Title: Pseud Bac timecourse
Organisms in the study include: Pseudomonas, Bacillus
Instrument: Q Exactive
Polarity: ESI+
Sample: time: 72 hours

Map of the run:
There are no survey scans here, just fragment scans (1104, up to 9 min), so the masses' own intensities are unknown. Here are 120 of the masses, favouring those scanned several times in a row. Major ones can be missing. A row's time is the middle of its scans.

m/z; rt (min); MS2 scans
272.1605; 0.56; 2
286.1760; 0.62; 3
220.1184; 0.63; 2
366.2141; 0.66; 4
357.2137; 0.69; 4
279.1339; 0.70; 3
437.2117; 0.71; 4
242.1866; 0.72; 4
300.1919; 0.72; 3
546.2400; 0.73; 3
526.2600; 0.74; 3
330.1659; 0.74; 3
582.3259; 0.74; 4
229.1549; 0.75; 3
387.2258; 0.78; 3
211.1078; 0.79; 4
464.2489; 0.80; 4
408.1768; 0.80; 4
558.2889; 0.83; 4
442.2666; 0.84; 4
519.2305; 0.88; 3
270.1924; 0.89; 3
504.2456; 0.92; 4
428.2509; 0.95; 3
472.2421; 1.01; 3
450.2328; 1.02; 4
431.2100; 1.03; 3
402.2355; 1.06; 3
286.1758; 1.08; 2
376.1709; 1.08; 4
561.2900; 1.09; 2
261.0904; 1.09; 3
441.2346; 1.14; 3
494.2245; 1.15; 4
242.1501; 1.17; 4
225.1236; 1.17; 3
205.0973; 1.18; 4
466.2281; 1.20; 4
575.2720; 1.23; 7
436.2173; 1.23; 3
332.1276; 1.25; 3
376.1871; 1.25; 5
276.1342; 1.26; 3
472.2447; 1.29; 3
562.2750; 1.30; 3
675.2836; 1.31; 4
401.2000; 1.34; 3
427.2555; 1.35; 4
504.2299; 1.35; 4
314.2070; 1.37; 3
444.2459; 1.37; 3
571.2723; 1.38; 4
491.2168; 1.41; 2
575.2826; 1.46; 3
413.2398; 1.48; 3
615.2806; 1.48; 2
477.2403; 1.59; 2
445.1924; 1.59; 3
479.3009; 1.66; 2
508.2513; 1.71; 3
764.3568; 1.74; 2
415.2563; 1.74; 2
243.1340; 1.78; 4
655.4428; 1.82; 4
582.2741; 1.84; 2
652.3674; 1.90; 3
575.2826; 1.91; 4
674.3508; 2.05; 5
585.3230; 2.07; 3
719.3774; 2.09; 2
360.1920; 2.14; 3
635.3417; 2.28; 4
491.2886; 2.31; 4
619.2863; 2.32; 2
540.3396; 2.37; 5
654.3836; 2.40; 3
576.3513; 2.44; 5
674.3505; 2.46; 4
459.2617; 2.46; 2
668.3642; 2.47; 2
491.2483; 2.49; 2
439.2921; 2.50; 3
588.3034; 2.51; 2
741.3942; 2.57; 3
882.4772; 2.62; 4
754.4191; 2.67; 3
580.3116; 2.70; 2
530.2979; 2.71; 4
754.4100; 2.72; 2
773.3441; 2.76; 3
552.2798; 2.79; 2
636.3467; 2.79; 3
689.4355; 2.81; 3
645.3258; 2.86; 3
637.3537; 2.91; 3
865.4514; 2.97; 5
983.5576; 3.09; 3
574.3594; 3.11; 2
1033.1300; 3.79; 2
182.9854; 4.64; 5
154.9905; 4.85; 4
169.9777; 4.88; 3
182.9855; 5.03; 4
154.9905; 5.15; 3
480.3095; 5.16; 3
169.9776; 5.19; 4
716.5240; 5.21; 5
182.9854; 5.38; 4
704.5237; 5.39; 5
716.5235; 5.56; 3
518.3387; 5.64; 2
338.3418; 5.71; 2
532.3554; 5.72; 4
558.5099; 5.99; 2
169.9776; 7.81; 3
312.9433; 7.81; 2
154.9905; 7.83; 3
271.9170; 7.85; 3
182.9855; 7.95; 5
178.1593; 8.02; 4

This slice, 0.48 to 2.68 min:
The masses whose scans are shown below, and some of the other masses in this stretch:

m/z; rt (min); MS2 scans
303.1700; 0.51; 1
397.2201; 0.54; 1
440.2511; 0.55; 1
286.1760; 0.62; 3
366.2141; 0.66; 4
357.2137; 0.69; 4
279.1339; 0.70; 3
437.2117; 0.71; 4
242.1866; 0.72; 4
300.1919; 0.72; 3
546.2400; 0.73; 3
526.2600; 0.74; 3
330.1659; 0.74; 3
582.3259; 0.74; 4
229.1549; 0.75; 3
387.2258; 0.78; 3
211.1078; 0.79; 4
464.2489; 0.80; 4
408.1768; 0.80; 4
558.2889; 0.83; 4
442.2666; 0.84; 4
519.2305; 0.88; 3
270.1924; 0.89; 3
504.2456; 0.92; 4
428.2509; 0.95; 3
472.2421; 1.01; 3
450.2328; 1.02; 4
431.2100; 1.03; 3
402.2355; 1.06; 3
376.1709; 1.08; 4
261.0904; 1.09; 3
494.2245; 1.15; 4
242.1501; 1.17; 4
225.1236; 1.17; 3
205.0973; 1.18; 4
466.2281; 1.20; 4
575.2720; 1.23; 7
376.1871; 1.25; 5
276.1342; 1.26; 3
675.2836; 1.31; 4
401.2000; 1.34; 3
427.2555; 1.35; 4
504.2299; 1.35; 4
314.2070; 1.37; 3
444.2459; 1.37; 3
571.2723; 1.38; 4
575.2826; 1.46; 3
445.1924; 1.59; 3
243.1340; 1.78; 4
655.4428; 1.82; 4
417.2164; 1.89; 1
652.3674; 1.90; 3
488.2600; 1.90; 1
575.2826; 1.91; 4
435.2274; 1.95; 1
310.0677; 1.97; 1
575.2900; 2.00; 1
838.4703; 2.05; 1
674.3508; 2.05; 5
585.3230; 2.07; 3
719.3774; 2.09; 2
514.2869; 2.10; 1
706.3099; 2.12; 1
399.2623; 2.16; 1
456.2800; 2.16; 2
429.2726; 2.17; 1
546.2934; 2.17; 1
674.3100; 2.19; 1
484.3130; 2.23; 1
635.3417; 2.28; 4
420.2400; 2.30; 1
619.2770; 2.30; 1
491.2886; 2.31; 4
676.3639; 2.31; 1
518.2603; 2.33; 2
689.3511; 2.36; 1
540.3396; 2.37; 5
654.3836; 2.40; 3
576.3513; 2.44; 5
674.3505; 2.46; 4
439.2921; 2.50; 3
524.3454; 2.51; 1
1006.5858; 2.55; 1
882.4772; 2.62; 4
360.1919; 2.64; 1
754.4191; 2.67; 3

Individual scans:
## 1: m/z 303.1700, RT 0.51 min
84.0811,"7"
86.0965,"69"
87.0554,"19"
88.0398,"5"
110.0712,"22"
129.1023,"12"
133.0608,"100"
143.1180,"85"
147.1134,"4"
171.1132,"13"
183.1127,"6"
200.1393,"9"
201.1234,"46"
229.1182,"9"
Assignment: Formula only (level 4): C17H22N2O3, [M+H]+.
Annotated peaks: 84.0811 = C5H10N+ | 86.0965 = C5H12N+ | 87.0554 = C3H7N2O+ | 88.0398 = C3H6NO2+ | 129.1023 = C6H13N2O+ | 133.0608 = C4H9N2O3+ | 143.1180 = C7H15N2O+ | 147.1134 = C6H15N2O2+ | 171.1132 = C8H15N2O2+ | 183.1127 = C9H15N2O2+ | 201.1234 = C9H17N2O3+

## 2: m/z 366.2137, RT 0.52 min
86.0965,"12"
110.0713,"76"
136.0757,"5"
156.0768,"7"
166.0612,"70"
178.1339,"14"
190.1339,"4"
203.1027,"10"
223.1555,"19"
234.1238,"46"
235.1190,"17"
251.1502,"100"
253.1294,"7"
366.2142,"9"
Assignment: Likely formula C17H27N5O4 ([M+H]+, ion C17H28N5O4+). Confidence 0.98.
Ranked candidates for C17H27N5O4 [M+H]+: 0.47 CC(C)CC(N)C(=O)NC(Cc1cnc[nH]1)C(=O)N1CCCC1C(=O)O | 0.11 CCC(C)C(N)C(=O)NC(Cc1cnc[nH]1)C(=O)N1CCCC1C(=O)O | 0.42 something else
Annotated peaks: 86.0965 = C5H12N+ | 110.0713 = C5H8N3+ | 136.0757 = C8H10NO+ | 156.0768 = C6H10N3O2+ | 166.0612 = C7H8N3O2+ | 178.1339 = C10H16N3+ | 190.1339 = C11H16N3+ | 203.1027 = C8H15N2O4+ | 223.1555 = C11H19N4O+ | 234.1238 = C12H16N3O2+ | 235.1190 = C11H15N4O2+ | 251.1502 = C12H19N4O2+ | 253.1294 = C11H17N4O3+ | 366.2142 = precursor

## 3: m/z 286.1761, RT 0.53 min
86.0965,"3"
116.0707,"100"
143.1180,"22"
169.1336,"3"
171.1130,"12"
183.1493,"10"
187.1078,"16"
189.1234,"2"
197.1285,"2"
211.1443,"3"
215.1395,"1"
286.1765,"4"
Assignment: Likely formula C13H23N3O4 ([M+H]+, ion C13H24N3O4+). Confidence 1.00.
Ranked candidates for C13H23N3O4 [M+H]+: 0.14 Gly-Leu-Pro, CC(C)CC(NC(=O)CN)C(=O)N1CCCC1C(=O)O | 0.09 Ala-Val-Pro, CC(N)C(=O)NC(C(=O)N1CCCC1C(=O)O)C(C)C | 0.06 Gly-Ile-Pro, CCC(C)C(NC(=O)CN)C(=O)N1CCCC1C(=O)O | 0.06 CC(C)CC(N)C(=O)NCC(=O)N1CCCC1C(=O)O | 0.03 Val-Ala-Pro, CC(NC(=O)C(N)C(C)C)C(=O)N1CCCC1C(=O)O | 0.62 something else
Annotated peaks: 116.0707 = C5H10NO2+ | 143.1180 = C7H15N2O+ | 171.1130 = C8H15N2O2+ | 183.1493 = C10H19N2O+ | 187.1078 = C8H15N2O3+ (loss of C5H9NO) | 286.1765 = precursor

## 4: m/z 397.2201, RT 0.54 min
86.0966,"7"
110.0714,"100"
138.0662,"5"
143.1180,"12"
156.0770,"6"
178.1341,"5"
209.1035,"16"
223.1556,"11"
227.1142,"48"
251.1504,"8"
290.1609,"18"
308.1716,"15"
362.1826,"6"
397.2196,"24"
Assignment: Likely formula C17H28N6O5 ([M+H]+, ion C17H29N6O5+). Confidence 1.00. Class: Polypeptides.
Ranked candidates for C17H28N6O5 [M+H]+: 0.12 CC(C)CC(NC(=O)CN)C(=O)NC(Cc1cnc[nH]1)C(=O)NC(C)C(=O)O (in silico) | 0.10 CCC(C)C(NC(=O)CN)C(=O)NC(Cc1cnc[nH]1)C(=O)NC(C)C(=O)O (in silico) | 0.78 something else
Annotated peaks: 86.0966 = C5H12N+ | 110.0714 = C5H8N3+ | 138.0662 = C6H8N3O+ | 143.1180 = C7H15N2O+ | 156.0770 = C6H10N3O2+ | 178.1341 = C10H16N3+ | 209.1035 = C9H13N4O2+ | 223.1556 = C11H19N4O+ | 227.1142 = C9H15N4O3+ | 251.1504 = C12H19N4O2+ | 290.1609 = C14H20N5O2+ | 308.1716 = C14H22N5O3+ (loss of C3H7NO2) | 362.1826 = C17H24N5O4+ (loss of H2O + NH3) | 397.2196 = precursor

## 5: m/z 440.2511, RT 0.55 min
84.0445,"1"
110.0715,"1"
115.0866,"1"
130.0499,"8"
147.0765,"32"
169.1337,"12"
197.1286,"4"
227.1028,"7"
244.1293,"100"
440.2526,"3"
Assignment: Likely formula C20H33N5O6 ([M+H]+, ion C20H34N5O6+). Confidence 1.00. Class: Polypeptides.
Ranked candidates for C20H33N5O6 [M+H]+: 0.24 CC(C)C(NC(=O)C1CCCN1)C(=O)N1CCCC1C(=O)NC(CCC(N)=O)C(=O)O (in silico) | 0.76 something else
Annotated peaks: 130.0499 = C5H8NO3+ | 147.0765 = C5H11N2O3+ | 169.1337 = C9H17N2O+ | 227.1028 = C10H15N2O4+ | 244.1293 = C10H18N3O4+ | 440.2526 = precursor

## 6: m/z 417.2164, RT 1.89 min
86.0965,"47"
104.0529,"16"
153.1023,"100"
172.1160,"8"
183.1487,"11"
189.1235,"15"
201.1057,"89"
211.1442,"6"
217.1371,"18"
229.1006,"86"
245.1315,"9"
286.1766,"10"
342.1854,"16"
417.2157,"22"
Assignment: Likely formula C18H32N4O5S ([M+H]+, ion C18H33N4O5S+). Confidence 0.84. Class: Polypeptides.
Ranked candidates for C18H32N4O5S [M+H]+: 0.12 CSCCC(NC(=O)C1CCCN1)C(=O)NC(CC(C)C)C(=O)NCC(=O)O (in silico) | 0.88 something else
Annotated peaks: 86.0965 = C5H12N+ | 104.0529 = C4H10NS+ | 153.1023 = C8H13N2O+ | 172.1160 = C9H18NS+ | 183.1487 = C10H19N2O+ | 189.1235 = C8H17N2O3+ | 201.1057 = C9H17N2OS+ | 211.1442 = C11H19N2O2+ | 217.1371 = C10H21N2OS+ | 245.1315 = C11H21N2O2S+ | 286.1766 = C13H24N3O4+ | 342.1854 = C16H28N3O3S+ (loss of C2H5NO2) | 417.2157 = precursor

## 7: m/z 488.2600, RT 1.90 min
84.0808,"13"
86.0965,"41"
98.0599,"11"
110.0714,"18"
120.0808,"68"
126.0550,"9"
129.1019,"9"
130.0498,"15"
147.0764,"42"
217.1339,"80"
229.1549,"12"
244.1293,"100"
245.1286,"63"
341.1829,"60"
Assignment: By mass alone: 147.0764 C5H11N2O3+, 130.0498 C5H8NO3+, 126.0550 C6H8NO2+, 120.0808 C8H10N+, 110.0714 C5H8N3+, 86.0965 C5H12N+, 84.0808 C5H10N+. Commonly read as 120.0808 (phenylalanine immonium), 110.0714 (histidine immonium), 86.0965 (leucine or isoleucine immonium), though other structures fit. Tentative formulas, best first: C22H38N3O9+, score 0.34.

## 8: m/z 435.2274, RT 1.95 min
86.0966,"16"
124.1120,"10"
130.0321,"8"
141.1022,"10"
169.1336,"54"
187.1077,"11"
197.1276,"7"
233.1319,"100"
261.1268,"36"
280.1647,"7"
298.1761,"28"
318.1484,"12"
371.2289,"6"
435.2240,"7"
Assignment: Likely formula C18H34N4O6S ([M+H]+, ion C18H35N4O6S+). Confidence 0.73.
Annotated peaks: 86.0966 = C5H12N+ | 124.1120 = C8H14N+ | 130.0321 = C5H8NOS+ | 141.1022 = C7H13N2O+ | 169.1336 = C9H17N2O+ | 187.1077 = C8H15N2O3+ | 261.1268 = C11H21N2O3S+ | 280.1647 = C14H22N3O3+ | 298.1761 = C14H24N3O4+ | 318.1484 = C13H24N3O4S+ | 371.2289 = C17H31N4O5+ (loss of CH4OS) | 435.2240 = precursor

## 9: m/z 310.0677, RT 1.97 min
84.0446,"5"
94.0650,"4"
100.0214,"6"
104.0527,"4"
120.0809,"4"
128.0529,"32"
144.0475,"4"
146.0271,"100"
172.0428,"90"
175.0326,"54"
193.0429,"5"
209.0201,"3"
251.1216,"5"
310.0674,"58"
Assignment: Tentative formulas, best first: C13H16N3O2S2+, score 0.79. The first would be C13H15N3O2S2 as [M+H]+. Under C13H16N3O2S2+: fragment formulas: 193.0429 C9H9N2OS+, 175.0326 C9H7N2S+, 172.0428 C7H10NO2S+, 146.0271 C5H8NO2S+, 144.0475 C6H10NOS+, 128.0529 C6H10NS+, 120.0809 C8H10N+, 104.0527 C4H10NS+, 100.0214 C4H6NS+, 84.0446 C4H6NO+.

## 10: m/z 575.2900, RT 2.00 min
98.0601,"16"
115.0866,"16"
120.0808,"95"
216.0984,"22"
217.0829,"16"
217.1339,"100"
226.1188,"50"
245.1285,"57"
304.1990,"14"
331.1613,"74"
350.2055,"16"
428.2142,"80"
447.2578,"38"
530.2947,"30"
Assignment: By mass alone: 120.0808 C8H10N+, 115.0866 C5H11N2O+, 98.0601 C5H8NO+. Commonly read as 120.0808 (phenylalanine immonium), though other structures fit.

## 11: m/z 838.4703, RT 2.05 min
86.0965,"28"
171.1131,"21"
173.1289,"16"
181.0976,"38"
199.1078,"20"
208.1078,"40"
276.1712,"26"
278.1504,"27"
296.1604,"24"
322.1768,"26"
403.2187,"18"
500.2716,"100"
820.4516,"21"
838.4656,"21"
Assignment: By mass alone: 173.1289 C8H17N2O2+, 171.1131 C8H15N2O2+, 86.0965 C5H12N+. Commonly read as 86.0965 (leucine or isoleucine immonium), though other structures fit.

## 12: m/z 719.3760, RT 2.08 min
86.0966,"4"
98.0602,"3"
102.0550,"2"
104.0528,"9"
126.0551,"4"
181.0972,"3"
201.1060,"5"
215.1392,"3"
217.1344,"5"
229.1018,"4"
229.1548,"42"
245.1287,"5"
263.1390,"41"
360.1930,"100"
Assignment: Ion formula probably C38H51N6O8+. Another ion of the same compound would help confirm this. Confidence 0.70.
Annotated peaks: 217.1344 = C13H17N2O+ | 229.1018 = C18H13+ | 229.1548 = C11H21N2O3+ | 245.1287 = C14H17N2O2+ | 263.1390 = C14H19N2O3+ | 360.1930 = C19H26N3O4+

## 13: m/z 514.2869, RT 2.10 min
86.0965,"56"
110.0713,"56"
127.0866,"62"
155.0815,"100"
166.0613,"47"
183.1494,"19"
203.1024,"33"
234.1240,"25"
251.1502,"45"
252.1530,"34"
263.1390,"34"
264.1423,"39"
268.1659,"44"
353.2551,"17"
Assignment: Likely formula C23H39N5O8 ([M+H]+, ion C23H40N5O8+). This scan alone may not settle the call. Confidence 0.76.
Annotated peaks: 86.0965 = C5H12N+ | 110.0713 = C5H8N3+ | 127.0866 = C6H11N2O+ | 155.0815 = C7H11N2O2+ | 166.0613 = C7H8N3O2+ | 183.1494 = C10H19N2O+ | 203.1024 = C8H15N2O4+ | 234.1240 = C12H16N3O2+ | 263.1390 = C14H19N2O3+ | 268.1659 = C13H22N3O3+

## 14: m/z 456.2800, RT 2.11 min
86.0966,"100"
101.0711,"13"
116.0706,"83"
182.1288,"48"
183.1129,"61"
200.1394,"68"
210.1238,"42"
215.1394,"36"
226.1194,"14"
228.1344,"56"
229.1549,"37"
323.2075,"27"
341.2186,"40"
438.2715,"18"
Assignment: Likely formula C21H37N5O6 ([M+H]+, ion C21H38N5O6+). This scan alone may not settle the call. Confidence 0.85.
Ranked candidates for C21H37N5O6 [M+H]+: 0.12 CC(C)CC(NC(=O)C(CCC(N)=O)NC(=O)C1CCCN1C(=O)C(N)C(C)C)C(=O)O (in silico) | 0.04 CCC(C)C(NC(=O)C(CCC(N)=O)NC(=O)C1CCCN1C(=O)C(N)C(C)C)C(=O)O (in silico) | 0.84 something else
Annotated peaks: 86.0966 = C5H12N+ | 101.0711 = C4H9N2O+ | 116.0706 = C5H10NO2+ | 182.1288 = C9H16N3O+ | 183.1129 = C9H15N2O2+ | 200.1394 = C9H18N3O2+ | 210.1238 = C10H16N3O2+ | 215.1394 = C10H19N2O3+ | 226.1194 = C10H16N3O3+ | 228.1344 = C10H18N3O3+ | 229.1549 = C11H21N2O3+ | 323.2075 = C16H27N4O3+ | 341.2186 = C16H29N4O4+ | 438.2715 = C21H36N5O5+ (loss of H2O)

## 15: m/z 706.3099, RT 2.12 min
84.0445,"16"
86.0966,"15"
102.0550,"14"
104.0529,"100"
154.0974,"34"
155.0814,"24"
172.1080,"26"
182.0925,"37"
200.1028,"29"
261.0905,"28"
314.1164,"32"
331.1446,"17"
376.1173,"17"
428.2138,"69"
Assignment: Likely formula C28H47N7O12S ([M+H]+, ion C28H48N7O12S+). Confidence 0.77.
Annotated peaks: 84.0445 = C4H6NO+ | 86.0966 = C5H12N+ | 102.0550 = C4H8NO2+ | 104.0529 = C4H10NS+ | 154.0974 = C7H12N3O+ | 155.0814 = C7H11N2O2+ | 172.1080 = C7H14N3O2+ | 182.0925 = C8H12N3O2+ | 200.1028 = C8H14N3O3+

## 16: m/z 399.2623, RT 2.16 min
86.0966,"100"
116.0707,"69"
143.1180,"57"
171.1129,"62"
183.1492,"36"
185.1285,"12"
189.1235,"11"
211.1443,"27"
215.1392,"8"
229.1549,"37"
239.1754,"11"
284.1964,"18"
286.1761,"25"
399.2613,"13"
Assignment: [M+H]+ of C19H34N4O5; a weak lead is Ile-Gly-Leu-Pro, CCC(C)C(N)C(=O)NCC(=O)NC(CC(C)C)C(=O)N1CCCC1C(=O)O or something close to it. Confidence 0.50. Class: Polypeptides.
Annotated peaks: 86.0966 = C5H12N+ | 116.0707 = C5H10NO2+ | 143.1180 = C7H15N2O+ | 171.1129 = C8H15N2O2+ | 183.1492 = C10H19N2O+ | 185.1285 = C9H17N2O2+ | 189.1235 = C8H17N2O3+ | 211.1443 = C11H19N2O2+ | 215.1392 = C10H19N2O3+ | 229.1549 = C11H21N2O3+ | 239.1754 = C13H23N2O2+ | 284.1964 = C14H26N3O3+ | 286.1761 = C13H24N3O4+ | 399.2613 = precursor

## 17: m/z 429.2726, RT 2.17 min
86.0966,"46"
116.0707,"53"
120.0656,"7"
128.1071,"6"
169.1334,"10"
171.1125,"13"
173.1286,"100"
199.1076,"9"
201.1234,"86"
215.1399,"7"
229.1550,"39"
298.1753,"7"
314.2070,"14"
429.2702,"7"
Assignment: Likely formula C20H36N4O6 ([M+H]+, ion C20H37N4O6+). Confidence 0.81.
Annotated peaks: 86.0966 = C5H12N+ | 116.0707 = C5H10NO2+ | 120.0656 = C4H10NO3+ | 128.1071 = C7H14NO+ | 169.1334 = C9H17N2O+ | 171.1125 = C8H15N2O2+ | 173.1286 = C8H17N2O2+ | 199.1076 = C9H15N2O3+ | 201.1234 = C9H17N2O3+ | 215.1399 = C10H19N2O3+ | 229.1550 = C11H21N2O3+ | 298.1753 = C14H24N3O4+ | 314.2070 = C15H28N3O4+ | 429.2702 = precursor

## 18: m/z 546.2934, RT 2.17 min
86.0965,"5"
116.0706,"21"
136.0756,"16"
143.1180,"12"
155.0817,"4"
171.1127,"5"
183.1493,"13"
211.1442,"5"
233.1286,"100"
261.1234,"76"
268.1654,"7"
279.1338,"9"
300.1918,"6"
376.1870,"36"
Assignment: [M+H]+ of C27H39N5O7; a weak lead is CC(N)C(=O)NC(C(=O)N1CCCC1C(=O)NC(Cc1ccc(O)cc1)C(=O)N1CCCC1C(=O)O)C(C)C or something close to it. Confidence 0.62. Class: Polypeptides.
Annotated peaks: 86.0965 = C5H12N+ | 116.0706 = C5H10NO2+ | 136.0756 = C8H10NO+ | 143.1180 = C7H15N2O+ | 171.1127 = C8H15N2O2+ | 183.1493 = C10H19N2O+ | 211.1442 = C11H19N2O2+ | 233.1286 = C13H17N2O2+ | 261.1234 = C14H17N2O3+ | 268.1654 = C13H22N3O3+ | 279.1338 = C14H19N2O4+ | 300.1918 = C14H26N3O4+ | 376.1870 = C19H26N3O5+

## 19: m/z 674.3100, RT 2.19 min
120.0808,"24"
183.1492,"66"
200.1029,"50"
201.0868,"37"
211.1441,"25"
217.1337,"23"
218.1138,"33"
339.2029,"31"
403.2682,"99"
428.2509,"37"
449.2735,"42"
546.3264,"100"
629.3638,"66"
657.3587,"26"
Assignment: By mass alone: 120.0808 C8H10N+. Commonly read as 120.0808 (phenylalanine immonium), though other structures fit.

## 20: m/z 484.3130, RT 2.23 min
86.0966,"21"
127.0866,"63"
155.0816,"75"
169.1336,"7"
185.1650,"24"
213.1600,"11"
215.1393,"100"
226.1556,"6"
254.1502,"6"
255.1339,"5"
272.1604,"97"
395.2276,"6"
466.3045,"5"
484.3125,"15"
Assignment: [M+H]+ of C23H41N5O6; a weak lead is CC(C)CC(NC(=O)C(N)C(C)C)C(=O)NCC(=O)N1CCCC1C(=O)NC(C(=O)O)C(C)C or something close to it. Confidence 0.51. Class: Polypeptides.
Ranked candidates for C23H41N5O6 [M+H]+: 0.20 CC(C)CC(NC(=O)C(N)C(C)C)C(=O)NCC(=O)N1CCCC1C(=O)NC(C(=O)O)C(C)C | 0.04 CCC(C)C(NC(=O)C(N)C(C)C)C(=O)NCC(=O)N1CCCC1C(=O)NC(C(=O)O)C(C)C (in silico) | 0.03 CCC(C)C(N)C(=O)NC(C(=O)NCC(=O)N1CCCC1C(=O)NC(C(=O)O)C(C)C)C(C)C (in silico) | 0.73 something else
Annotated peaks: 86.0966 = C5H12N+ | 127.0866 = C6H11N2O+ | 155.0816 = C7H11N2O2+ | 169.1336 = C9H17N2O+ | 185.1650 = C10H21N2O+ | 213.1600 = C11H21N2O2+ | 215.1393 = C10H19N2O3+ | 226.1556 = C11H20N3O2+ | 254.1502 = C12H20N3O3+ | 255.1339 = C12H19N2O4+ | 272.1604 = C12H22N3O4+ | 395.2276 = C19H31N4O5+ (loss of C4H11NO) | 466.3045 = C23H40N5O5+ (loss of H2O) | 484.3125 = precursor

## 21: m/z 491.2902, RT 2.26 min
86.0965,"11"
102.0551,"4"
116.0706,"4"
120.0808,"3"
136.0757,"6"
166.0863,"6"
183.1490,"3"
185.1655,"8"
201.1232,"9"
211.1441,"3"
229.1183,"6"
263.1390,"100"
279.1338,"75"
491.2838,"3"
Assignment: By mass alone: 136.0757 C8H10NO+, 86.0965 C5H12N+. Tentative formulas, best first: C30H39N2O4+, score 0.43.

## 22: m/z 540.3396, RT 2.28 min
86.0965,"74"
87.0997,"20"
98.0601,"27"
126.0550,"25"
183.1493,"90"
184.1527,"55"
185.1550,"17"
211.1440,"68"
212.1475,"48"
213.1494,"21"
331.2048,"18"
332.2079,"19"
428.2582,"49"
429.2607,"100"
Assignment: [M+H]+ of C26H45N5O7; a weak lead is CCC(C)C(N)C(=O)N1CCCC1C(=O)N1CCCC1C(=O)NC(CC(C)C)C(=O)NC(C(=O)O)C(C)O or something close to it. Confidence 0.51. Class: Polypeptides.
Annotated peaks: 86.0965 = C5H12N+ | 98.0601 = C5H8NO+ | 126.0550 = C6H8NO2+ | 183.1493 = C10H19N2O+ | 211.1440 = C11H19N2O2+ | 429.2607 = C21H37N2O7+

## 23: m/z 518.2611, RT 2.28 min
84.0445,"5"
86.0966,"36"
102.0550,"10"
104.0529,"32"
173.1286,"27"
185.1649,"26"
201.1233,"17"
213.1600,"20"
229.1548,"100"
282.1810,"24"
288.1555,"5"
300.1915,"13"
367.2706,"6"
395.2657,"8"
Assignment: Ion formula probably C23H37N5NaO7+. This scan alone may not settle the call. Confidence 0.73.
Ranked candidates for C23H37N5O7 [M+Na]+: 0.10 CCC(C)C(NC(=O)C1CCCN1C(=O)CNC(=O)C1CCC(=O)N1)C(=O)NC(C(=O)O)C(C)C (in silico) | 0.05 CC(C)CC(NC(=O)C1CCCN1C(=O)CNC(=O)C1CCC(=O)N1)C(=O)NC(C(=O)O)C(C)C (in silico) | 0.85 something else
Annotated peaks: 84.0445 = C4H6NO+ | 86.0966 = C5H12N+ | 102.0550 = C4H8NO2+ | 173.1286 = C8H17N2O2+ | 185.1649 = C10H21N2O+ | 201.1233 = C9H17N2O3+ | 213.1600 = C11H21N2O2+ | 229.1548 = C11H21N2O3+ | 282.1810 = C14H24N3O3+ | 288.1555 = C12H22N3O5+ | 300.1915 = C14H26N3O4+ | 395.2657 = C20H35N4O4+

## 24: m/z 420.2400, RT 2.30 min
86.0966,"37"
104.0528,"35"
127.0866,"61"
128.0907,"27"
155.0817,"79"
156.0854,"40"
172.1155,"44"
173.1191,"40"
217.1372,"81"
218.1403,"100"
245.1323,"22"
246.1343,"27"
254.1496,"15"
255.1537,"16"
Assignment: By mass alone: 155.0817 C7H11N2O2+, 127.0866 C6H11N2O+, 86.0966 C5H12N+. Commonly read as 86.0966 (leucine or isoleucine immonium), though other structures fit.

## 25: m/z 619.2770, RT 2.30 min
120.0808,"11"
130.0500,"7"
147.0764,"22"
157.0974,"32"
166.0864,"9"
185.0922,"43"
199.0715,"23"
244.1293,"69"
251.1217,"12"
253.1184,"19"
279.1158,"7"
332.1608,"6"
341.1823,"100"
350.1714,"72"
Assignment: By mass alone: 157.0974 C7H13N2O2+, 147.0764 C5H11N2O3+, 130.0500 C5H8NO3+, 120.0808 C8H10N+. Tentative formulas, best first: C25H43N6O10S+, score 0.11.

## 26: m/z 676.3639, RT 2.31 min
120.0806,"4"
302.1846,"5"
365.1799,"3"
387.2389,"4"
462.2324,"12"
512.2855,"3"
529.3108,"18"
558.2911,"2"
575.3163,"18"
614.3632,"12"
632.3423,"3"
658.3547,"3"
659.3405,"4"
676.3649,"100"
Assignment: [M+Na]+ of C30H51N7O9; a weak lead is CCC(C)C(NC(=O)C(N)CC(N)=O)C(=O)N1CCCC1C(=O)N1CCCC1C(=O)NC(CC(C)C)C(=O)NC(C(=O)O)C(C)O or something close to it. Confidence 0.53. Class: Polypeptides.
Annotated peaks: 120.0806 = C8H10N+ | 302.1846 = C15H25N3NaO2+ | 575.3163 = C26H44N6NaO7+ | 614.3632 = C29H49N7NaO6+ (loss of CH2O3) | 658.3547 = C30H49N7NaO8+ (loss of H2O) | 659.3405 = C30H48N6NaO9+ (loss of NH3) | 676.3649 = precursor

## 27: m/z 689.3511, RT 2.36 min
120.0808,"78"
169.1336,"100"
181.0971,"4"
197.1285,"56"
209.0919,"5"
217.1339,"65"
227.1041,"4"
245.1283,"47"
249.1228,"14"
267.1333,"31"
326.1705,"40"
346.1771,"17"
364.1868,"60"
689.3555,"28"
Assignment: [M+H]+ of C33H48N6O10; a weak lead is CC(C)C(NC(=O)C1CCCN1)C(=O)NC(CCC(=O)O)C(=O)N1CCCC1C(=O)NC(Cc1ccccc1)C(=O)NC(C(=O)O)C(C)O or something close to it. Confidence 0.52.
Ranked candidates for C33H48N6O10 [M+H]+: 0.33 CC(C)C(NC(=O)C1CCCN1)C(=O)NC(CCC(=O)O)C(=O)N1CCCC1C(=O)NC(Cc1ccccc1)C(=O)NC(C(=O)O)C(C)O | 0.67 something else
Annotated peaks: 120.0808 = C8H10N+ | 169.1336 = C9H17N2O+ | 181.0971 = C9H13N2O2+ | 197.1285 = C10H17N2O2+ | 209.0919 = C10H13N2O3+ | 217.1339 = C13H17N2O+ | 227.1041 = C11H11N6+ | 245.1283 = C14H17N2O2+ | 249.1228 = C13H17N2O3+ | 267.1333 = C13H19N2O4+ | 326.1705 = C15H24N3O5+ | 346.1771 = C18H24N3O4+ | 364.1868 = C18H26N3O5+ | 689.3555 = precursor

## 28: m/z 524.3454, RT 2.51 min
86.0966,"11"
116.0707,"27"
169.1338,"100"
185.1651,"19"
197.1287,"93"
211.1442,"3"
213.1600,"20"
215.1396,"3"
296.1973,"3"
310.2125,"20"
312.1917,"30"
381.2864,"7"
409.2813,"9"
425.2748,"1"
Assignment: [M+H]+ of C26H45N5O6; a weak lead is CC(C)CC(NC(=O)C(N)C(C)C)C(=O)N1CCCC1C(=O)NC(C(=O)N1CCCC1C(=O)O)C(C)C or something close to it. Confidence 0.59.
Annotated peaks: 86.0966 = C5H12N+ | 116.0707 = C5H10NO2+ | 169.1338 = C9H17N2O+ | 185.1651 = C10H21N2O+ | 197.1287 = C10H17N2O2+ | 213.1600 = C11H21N2O2+ | 310.2125 = C16H28N3O3+ | 312.1917 = C15H26N3O4+ | 381.2864 = C20H37N4O3+ | 409.2813 = C21H37N4O4+

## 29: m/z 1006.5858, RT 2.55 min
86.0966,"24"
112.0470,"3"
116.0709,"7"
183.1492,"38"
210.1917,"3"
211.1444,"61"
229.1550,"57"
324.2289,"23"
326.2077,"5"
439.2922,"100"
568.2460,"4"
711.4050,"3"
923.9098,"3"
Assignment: By mass alone: 116.0709 C5H10NO2+, 86.0966 C5H12N+. Commonly read as 86.0966 (leucine or isoleucine immonium), though other structures fit.

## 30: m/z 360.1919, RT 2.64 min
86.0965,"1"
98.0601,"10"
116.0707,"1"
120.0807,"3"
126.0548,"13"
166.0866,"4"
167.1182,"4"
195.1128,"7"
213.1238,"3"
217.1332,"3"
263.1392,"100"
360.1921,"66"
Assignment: [M+H]+ of C19H25N3O4; a weak lead is Pro-Pro-Phe, O=C(O)C(Cc1ccccc1)NC(=O)C1CCCN1C(=O)C1CCCN1 or something close to it. Confidence 0.53.
Ranked candidates for C19H25N3O4 [M+H]+: 0.34 Pro-Pro-Phe, O=C(O)C(Cc1ccccc1)NC(=O)C1CCCN1C(=O)C1CCCN1 | 0.09 Pro-Phe-Pro, O=C(NC(Cc1ccccc1)C(=O)N1CCCC1C(=O)O)C1CCCN1 | 0.57 something else
Annotated peaks: 98.0601 = C5H8NO+ | 126.0548 = C6H8NO2+ | 166.0866 = C9H12NO2+ | 195.1128 = C10H15N2O2+ | 263.1392 = C14H19N2O3+ (loss of C5H7NO) | 360.1921 = precursor

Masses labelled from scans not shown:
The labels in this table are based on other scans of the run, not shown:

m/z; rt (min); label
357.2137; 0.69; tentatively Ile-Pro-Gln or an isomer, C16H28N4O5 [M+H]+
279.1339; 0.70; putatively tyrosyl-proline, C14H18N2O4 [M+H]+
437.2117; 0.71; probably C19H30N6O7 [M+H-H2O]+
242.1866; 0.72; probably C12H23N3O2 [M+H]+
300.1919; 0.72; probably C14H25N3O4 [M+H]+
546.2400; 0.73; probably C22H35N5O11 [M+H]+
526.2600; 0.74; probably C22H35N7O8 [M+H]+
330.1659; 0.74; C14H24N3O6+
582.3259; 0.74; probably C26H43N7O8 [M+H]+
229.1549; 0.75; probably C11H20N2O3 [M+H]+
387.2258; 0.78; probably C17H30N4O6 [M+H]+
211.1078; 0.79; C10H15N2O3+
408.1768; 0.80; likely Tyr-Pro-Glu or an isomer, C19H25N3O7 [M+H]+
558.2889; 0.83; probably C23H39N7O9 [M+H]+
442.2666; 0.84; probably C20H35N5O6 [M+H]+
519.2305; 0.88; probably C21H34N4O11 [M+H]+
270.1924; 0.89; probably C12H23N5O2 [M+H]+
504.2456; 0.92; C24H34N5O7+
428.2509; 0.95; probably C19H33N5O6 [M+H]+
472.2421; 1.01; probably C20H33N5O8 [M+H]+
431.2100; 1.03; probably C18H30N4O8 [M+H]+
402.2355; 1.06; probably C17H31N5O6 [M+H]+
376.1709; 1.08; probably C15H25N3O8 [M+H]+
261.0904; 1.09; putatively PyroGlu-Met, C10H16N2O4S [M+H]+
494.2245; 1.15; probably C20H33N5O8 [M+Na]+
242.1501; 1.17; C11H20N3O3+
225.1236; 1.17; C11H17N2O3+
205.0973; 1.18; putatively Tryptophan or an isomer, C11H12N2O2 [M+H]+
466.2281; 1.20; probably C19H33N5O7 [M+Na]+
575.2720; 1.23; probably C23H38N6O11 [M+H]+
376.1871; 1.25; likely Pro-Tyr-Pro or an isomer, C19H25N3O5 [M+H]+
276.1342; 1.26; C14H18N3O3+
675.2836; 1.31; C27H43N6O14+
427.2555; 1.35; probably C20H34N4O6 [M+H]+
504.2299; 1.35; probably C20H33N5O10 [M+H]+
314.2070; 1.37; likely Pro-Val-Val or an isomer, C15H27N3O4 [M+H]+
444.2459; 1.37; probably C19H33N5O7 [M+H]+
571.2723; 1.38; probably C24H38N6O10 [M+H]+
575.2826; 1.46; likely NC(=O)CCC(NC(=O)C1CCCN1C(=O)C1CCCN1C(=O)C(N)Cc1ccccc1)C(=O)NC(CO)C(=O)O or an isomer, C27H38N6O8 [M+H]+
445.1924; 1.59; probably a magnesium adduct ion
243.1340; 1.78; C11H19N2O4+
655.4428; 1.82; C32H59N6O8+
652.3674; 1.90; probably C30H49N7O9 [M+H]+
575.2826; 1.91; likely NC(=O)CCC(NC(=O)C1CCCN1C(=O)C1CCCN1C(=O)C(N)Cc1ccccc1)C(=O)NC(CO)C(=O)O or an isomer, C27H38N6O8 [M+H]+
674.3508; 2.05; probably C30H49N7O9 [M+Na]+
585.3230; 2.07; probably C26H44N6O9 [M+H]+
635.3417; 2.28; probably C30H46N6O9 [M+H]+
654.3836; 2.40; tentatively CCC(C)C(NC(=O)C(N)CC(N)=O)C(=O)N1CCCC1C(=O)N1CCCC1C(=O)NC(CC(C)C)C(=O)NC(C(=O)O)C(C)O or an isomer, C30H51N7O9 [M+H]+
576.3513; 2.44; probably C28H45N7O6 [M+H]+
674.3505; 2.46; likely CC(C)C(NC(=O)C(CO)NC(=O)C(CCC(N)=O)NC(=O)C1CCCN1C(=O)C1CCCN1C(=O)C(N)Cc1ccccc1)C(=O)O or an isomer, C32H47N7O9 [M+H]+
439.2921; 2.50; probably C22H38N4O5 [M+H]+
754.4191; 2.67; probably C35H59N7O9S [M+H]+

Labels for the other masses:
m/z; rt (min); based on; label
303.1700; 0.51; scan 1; probably C17H22N2O3 [M+H]+
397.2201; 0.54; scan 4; probably C17H28N6O5 [M+H]+
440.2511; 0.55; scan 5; probably C20H33N5O6 [M+H]+
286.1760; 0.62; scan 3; probably C13H23N3O4 [M+H]+
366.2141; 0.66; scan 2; probably C17H27N5O4 [M+H]+
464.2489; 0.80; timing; probably [M+Na]+ of the molecule that gives 442.2666 (C20H35N5O6)
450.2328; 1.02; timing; probably [M+Na]+ of the molecule that gives 428.2509 (C19H33N5O6)
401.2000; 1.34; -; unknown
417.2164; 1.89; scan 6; probably C18H32N4O5S [M+H]+
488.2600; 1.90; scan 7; unknown
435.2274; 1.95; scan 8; probably C18H34N4O6S [M+H]+
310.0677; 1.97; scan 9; unknown
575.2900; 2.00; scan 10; unknown
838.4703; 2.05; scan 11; unknown
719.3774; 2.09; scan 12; tentatively C38H51N6O8+
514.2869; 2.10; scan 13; probably C23H39N5O8 [M+H]+
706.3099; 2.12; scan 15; probably C28H47N7O12S [M+H]+
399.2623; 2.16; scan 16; tentatively Ile-Gly-Leu-Pro or an isomer, C19H34N4O5 [M+H]+
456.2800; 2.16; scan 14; probably C21H37N5O6 [M+H]+
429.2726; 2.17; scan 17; probably C20H36N4O6 [M+H]+
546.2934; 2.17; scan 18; tentatively CC(N)C(=O)NC(C(=O)N1CCCC1C(=O)NC(Cc1ccc(O)cc1)C(=O)N1CCCC1C(=O)O)C(C)C or an isomer, C27H39N5O7 [M+H]+
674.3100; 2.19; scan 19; unknown
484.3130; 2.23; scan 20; tentatively CC(C)CC(NC(=O)C(N)C(C)C)C(=O)NCC(=O)N1CCCC1C(=O)NC(C(=O)O)C(C)C or an isomer, C23H41N5O6 [M+H]+
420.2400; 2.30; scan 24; unknown
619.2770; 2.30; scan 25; unknown
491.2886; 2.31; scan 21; unknown
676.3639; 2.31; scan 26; tentatively CCC(C)C(NC(=O)C(N)CC(N)=O)C(=O)N1CCCC1C(=O)N1CCCC1C(=O)NC(CC(C)C)C(=O)NC(C(=O)O)C(C)O or an isomer, C30H51N7O9 [M+Na]+
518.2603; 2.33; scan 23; tentatively C23H37N5NaO7+
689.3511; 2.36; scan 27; tentatively CC(C)C(NC(=O)C1CCCN1)C(=O)NC(CCC(=O)O)C(=O)N1CCCC1C(=O)NC(Cc1ccccc1)C(=O)NC(C(=O)O)C(C)O or an isomer, C33H48N6O10 [M+H]+
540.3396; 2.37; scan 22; tentatively CCC(C)C(N)C(=O)N1CCCC1C(=O)N1CCCC1C(=O)NC(CC(C)C)C(=O)NC(C(=O)O)C(C)O or an isomer, C26H45N5O7 [M+H]+
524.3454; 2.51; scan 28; tentatively CC(C)CC(NC(=O)C(N)C(C)C)C(=O)N1CCCC1C(=O)NC(C(=O)N1CCCC1C(=O)O)C(C)C or an isomer, C26H45N5O6 [M+H]+
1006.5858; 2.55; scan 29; unknown
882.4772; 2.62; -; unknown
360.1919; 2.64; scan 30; tentatively Pro-Pro-Phe or an isomer, C19H25N3O4 [M+H]+

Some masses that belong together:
- At 0.84 min, 2 masses probably come from one molecule, C20H35N5O6: 442.2666 [M+H]+ and 464.2489 [M+Na]+.
- At 0.95 min, 2 masses probably come from one molecule, C19H33N5O6: 428.2509 [M+H]+ and 450.2328 [M+Na]+.